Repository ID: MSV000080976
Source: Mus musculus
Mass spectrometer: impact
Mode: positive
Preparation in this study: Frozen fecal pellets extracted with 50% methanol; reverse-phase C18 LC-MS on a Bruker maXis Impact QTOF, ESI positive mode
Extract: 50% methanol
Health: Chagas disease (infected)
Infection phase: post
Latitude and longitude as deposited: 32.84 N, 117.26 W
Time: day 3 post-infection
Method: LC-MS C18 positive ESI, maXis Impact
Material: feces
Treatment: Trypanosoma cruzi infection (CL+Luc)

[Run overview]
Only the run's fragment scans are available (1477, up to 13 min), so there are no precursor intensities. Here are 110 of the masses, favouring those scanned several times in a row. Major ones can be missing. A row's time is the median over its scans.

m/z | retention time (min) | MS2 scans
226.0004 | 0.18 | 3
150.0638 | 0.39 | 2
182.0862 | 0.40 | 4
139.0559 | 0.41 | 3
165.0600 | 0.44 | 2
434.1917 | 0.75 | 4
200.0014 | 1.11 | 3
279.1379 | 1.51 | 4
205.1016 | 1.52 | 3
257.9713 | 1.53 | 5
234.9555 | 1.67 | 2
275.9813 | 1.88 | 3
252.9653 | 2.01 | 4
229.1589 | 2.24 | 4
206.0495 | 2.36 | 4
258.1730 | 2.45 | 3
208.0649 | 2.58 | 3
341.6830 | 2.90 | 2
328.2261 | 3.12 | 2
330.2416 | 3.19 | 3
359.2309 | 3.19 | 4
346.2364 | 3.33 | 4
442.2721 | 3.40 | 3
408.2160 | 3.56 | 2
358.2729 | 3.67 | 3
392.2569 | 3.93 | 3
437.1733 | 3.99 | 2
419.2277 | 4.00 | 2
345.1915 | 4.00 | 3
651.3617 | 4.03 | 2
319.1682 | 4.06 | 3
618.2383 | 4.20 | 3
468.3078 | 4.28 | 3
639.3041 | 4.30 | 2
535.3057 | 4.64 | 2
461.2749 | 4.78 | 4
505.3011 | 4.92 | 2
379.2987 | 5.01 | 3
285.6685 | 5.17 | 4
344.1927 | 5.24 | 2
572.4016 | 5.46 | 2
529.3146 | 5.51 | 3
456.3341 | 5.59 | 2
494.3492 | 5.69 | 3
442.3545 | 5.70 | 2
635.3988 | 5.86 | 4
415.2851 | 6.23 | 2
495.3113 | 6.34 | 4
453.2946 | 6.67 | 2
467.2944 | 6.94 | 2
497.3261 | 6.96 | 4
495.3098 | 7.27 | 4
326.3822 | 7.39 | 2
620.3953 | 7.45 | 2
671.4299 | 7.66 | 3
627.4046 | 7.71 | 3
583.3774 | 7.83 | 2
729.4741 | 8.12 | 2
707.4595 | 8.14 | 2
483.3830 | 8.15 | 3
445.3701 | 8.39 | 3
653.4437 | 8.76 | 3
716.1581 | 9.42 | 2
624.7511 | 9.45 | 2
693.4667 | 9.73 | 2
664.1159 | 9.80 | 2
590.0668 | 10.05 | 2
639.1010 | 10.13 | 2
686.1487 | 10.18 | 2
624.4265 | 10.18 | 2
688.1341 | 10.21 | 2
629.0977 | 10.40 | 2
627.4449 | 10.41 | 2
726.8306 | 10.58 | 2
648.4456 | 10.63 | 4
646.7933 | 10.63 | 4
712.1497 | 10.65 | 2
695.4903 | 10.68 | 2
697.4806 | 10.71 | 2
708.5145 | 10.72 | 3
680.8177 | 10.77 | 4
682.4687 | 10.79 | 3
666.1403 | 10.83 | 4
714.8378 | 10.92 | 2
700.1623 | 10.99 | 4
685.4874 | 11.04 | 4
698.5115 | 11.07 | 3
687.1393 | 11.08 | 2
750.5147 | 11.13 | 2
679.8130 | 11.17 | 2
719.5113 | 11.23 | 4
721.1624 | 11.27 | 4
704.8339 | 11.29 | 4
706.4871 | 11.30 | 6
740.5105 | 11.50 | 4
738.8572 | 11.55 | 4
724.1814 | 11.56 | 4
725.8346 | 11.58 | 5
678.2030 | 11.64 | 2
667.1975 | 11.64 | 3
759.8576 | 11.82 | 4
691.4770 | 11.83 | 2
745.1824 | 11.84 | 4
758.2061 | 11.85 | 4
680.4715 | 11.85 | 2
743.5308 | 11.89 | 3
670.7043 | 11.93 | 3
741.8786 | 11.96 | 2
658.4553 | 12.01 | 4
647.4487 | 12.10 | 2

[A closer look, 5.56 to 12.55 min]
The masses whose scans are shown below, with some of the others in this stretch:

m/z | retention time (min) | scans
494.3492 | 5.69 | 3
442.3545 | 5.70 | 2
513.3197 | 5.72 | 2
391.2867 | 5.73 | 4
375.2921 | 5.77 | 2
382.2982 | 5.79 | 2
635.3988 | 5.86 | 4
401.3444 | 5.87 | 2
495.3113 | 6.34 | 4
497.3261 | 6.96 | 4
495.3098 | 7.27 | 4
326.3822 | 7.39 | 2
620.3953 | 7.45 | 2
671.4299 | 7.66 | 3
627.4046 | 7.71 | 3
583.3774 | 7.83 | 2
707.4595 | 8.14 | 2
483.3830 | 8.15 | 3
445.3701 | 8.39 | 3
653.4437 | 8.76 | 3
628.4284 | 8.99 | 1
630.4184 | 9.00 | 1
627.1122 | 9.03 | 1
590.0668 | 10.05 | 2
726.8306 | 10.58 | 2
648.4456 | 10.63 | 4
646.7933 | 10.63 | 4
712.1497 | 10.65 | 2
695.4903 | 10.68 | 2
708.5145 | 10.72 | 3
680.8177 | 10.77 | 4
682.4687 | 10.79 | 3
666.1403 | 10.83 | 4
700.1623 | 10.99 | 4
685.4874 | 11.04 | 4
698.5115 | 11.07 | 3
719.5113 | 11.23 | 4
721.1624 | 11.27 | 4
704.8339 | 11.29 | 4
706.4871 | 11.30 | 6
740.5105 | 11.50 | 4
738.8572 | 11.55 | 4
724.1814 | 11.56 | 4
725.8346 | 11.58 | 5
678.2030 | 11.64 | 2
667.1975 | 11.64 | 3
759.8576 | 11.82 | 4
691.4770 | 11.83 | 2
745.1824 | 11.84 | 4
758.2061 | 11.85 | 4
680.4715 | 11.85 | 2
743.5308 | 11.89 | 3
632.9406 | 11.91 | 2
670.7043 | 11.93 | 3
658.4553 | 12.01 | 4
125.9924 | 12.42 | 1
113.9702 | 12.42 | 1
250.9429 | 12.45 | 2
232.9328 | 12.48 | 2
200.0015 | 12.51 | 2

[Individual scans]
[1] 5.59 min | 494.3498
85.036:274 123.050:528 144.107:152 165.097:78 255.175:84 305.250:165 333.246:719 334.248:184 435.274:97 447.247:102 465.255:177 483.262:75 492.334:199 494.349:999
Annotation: Ion formula probably C28H48NO6+.

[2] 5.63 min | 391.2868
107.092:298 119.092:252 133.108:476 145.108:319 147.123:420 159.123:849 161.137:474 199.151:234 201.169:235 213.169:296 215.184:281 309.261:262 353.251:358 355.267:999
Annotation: Ion C24H39O4+, likely [M+H]+ of C24H38O4; structure open. Some main peaks are unassigned, so the spectrum may be mixed.

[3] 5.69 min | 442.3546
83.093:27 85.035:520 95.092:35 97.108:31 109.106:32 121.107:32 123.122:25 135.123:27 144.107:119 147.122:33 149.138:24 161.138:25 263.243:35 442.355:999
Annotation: Ion formula probably C25H48NO5+.

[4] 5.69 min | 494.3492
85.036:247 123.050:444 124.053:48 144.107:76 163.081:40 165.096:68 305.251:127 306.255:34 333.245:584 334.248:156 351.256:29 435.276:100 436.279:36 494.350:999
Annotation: Ion formula probably C28H48NO6+. A better scan would help confirm this.

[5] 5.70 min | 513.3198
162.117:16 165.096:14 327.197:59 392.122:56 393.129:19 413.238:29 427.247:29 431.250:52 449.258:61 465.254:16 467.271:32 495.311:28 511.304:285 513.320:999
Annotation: Ion formula probably C29H46NaO6+. A better scan would help confirm this.

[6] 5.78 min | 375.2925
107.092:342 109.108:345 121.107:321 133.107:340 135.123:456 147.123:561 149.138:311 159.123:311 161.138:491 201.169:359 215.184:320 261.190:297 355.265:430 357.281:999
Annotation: The ion is C24H39O3+. Some main peaks are unassigned, so the spectrum may be mixed.

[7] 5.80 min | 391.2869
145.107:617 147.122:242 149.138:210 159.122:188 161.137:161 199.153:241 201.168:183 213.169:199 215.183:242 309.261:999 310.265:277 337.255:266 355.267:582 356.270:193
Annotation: The ion is C24H39O4+. A better scan would help confirm this. Some main peaks are unassigned, so the spectrum may be mixed.

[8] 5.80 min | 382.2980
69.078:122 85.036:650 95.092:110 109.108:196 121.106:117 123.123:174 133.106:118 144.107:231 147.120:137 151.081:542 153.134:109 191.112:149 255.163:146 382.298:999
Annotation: Ion formula probably C22H40NO4+. A better scan would help confirm this. Some main peaks are unassigned, so the spectrum may be mixed.

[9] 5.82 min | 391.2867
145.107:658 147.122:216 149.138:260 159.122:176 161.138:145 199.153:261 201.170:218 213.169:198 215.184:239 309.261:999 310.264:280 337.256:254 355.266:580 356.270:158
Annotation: The ion is C24H39O4+. A better scan would help confirm this. Some main peaks are unassigned, so the spectrum may be mixed.

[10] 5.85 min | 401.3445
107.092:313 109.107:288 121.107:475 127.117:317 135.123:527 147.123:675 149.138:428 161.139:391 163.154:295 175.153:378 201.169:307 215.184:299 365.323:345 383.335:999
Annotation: The ion is C27H45O2+. Some main peaks are unassigned, so the spectrum may be mixed.

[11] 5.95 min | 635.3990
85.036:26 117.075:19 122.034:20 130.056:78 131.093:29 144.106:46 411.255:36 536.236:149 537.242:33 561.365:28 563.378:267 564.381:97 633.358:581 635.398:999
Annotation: The ion is C30H60NaO12+. Another ion of the same compound would help confirm this.

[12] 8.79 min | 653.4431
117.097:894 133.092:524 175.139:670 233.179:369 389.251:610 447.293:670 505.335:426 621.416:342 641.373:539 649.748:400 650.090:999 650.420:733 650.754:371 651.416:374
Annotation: Neutral losses: CH4O to 621.416. No confident formula. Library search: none.

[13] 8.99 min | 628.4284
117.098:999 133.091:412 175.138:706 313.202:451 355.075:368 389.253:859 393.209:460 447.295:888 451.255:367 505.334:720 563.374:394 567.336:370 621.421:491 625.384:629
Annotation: Likely siloxane background ion. A better scan would help confirm this.

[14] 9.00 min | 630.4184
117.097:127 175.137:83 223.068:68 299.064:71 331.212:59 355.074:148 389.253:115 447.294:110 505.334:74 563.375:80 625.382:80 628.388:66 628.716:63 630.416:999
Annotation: Likely siloxane background ion. A better scan would help confirm this.

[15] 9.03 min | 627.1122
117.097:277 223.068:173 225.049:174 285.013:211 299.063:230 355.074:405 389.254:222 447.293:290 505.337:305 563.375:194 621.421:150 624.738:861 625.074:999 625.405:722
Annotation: Likely siloxane background ion.

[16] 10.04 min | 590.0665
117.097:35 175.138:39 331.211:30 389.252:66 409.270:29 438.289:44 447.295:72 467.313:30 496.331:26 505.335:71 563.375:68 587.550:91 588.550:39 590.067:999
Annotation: Likely inorganic or metal-containing ion. A better scan would help confirm this.

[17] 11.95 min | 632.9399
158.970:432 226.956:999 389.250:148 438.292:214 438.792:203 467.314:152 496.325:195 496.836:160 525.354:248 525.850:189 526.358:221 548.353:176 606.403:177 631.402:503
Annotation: Likely inorganic or metal-containing ion. A better scan would help confirm this.

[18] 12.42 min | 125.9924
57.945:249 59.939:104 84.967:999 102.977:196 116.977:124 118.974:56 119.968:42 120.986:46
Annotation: Likely inorganic or metal-containing ion.

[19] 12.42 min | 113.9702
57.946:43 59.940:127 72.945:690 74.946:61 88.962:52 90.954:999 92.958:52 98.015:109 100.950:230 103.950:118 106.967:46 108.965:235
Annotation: Likely inorganic or metal-containing ion.

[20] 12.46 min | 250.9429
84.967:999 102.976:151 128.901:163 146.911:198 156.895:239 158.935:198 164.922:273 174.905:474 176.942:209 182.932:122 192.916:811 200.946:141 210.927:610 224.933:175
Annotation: Likely inorganic or metal-containing ion.

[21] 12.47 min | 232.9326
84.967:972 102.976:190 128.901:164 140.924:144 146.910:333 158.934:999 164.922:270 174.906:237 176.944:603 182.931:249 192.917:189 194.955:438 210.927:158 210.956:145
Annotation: Likely inorganic or metal-containing ion.

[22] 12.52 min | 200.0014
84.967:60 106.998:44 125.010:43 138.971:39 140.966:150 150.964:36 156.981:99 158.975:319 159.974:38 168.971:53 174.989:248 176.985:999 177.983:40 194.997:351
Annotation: Likely inorganic or metal-containing ion.

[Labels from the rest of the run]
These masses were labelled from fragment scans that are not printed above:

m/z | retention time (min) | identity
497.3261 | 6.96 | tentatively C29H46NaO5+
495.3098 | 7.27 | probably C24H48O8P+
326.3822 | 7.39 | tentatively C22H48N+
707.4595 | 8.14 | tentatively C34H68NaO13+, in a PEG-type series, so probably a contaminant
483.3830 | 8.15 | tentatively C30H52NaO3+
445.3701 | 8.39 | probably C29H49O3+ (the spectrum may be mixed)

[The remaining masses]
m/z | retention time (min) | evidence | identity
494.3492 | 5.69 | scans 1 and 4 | tentatively C28H48NO6+
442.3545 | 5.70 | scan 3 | tentatively C25H48NO5+
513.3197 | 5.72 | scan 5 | tentatively C29H46NaO6+
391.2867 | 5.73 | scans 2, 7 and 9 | probably C24H38O4 [M+H]+ (the spectrum may be mixed)
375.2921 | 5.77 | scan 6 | probably C24H39O3+ (the spectrum may be mixed)
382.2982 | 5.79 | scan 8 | tentatively C22H40NO4+ (the spectrum may be mixed)
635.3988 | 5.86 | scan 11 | probably C30H60NaO12+
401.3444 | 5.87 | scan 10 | probably C27H45O2+ (the spectrum may be mixed)
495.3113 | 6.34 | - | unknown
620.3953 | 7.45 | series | probably a PEG-type polymer or detergent, one of a series 44.026 Da apart in neutral mass
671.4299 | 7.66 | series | probably a PEG-type polymer or detergent, one of a series 44.026 Da apart in neutral mass
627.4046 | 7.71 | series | probably a PEG-type polymer or detergent, one of a series 44.026 Da apart in neutral mass
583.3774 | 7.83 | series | probably a PEG-type polymer or detergent, one of a series 44.026 Da apart in neutral mass
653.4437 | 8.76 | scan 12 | unknown
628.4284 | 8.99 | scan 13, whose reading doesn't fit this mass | unknown
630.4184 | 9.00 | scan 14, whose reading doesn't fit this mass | unknown
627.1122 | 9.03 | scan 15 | probably a siloxane background ion
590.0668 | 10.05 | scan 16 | probably an inorganic or metal-containing ion
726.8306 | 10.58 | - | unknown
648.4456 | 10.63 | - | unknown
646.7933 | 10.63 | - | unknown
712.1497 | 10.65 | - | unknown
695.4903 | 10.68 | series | probably a PEG-type polymer or detergent, one of a series 44.026 Da apart in neutral mass
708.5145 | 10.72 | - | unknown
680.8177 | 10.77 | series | probably a PEG-type polymer or detergent, one of a series 44.026 Da apart in neutral mass
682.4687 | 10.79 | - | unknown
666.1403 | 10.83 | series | probably a PEG-type polymer or detergent, one of a series 44.026 Da apart in neutral mass
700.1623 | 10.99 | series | probably a PEG-type polymer or detergent, one of a series 44.026 Da apart in neutral mass
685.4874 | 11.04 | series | probably a PEG-type polymer or detergent, one of a series 44.026 Da apart in neutral mass
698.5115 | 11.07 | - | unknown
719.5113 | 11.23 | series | probably a PEG-type polymer or detergent, one of a series 44.026 Da apart in neutral mass
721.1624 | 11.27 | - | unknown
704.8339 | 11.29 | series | probably a PEG-type polymer or detergent, one of a series 44.026 Da apart in neutral mass
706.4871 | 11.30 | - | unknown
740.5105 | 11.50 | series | probably a PEG-type polymer or detergent, one of a series 44.026 Da apart in neutral mass
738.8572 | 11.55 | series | probably a PEG-type polymer or detergent, one of a series 44.026 Da apart in neutral mass
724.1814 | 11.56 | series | probably a PEG-type polymer or detergent, one of a series 44.026 Da apart in neutral mass
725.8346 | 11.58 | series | probably a PEG-type polymer or detergent, one of a series 44.026 Da apart in neutral mass
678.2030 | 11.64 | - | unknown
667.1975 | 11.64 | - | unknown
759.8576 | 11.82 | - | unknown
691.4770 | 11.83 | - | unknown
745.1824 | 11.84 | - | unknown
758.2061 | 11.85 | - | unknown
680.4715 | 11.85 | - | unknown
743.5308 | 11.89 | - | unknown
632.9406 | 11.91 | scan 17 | probably an inorganic or metal-containing ion
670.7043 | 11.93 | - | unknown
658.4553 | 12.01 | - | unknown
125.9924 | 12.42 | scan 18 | probably an inorganic or metal-containing ion
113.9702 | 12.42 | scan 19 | probably an inorganic or metal-containing ion
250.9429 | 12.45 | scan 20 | probably an inorganic or metal-containing ion
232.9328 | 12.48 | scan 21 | probably an inorganic or metal-containing ion
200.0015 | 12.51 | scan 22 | probably an inorganic or metal-containing ion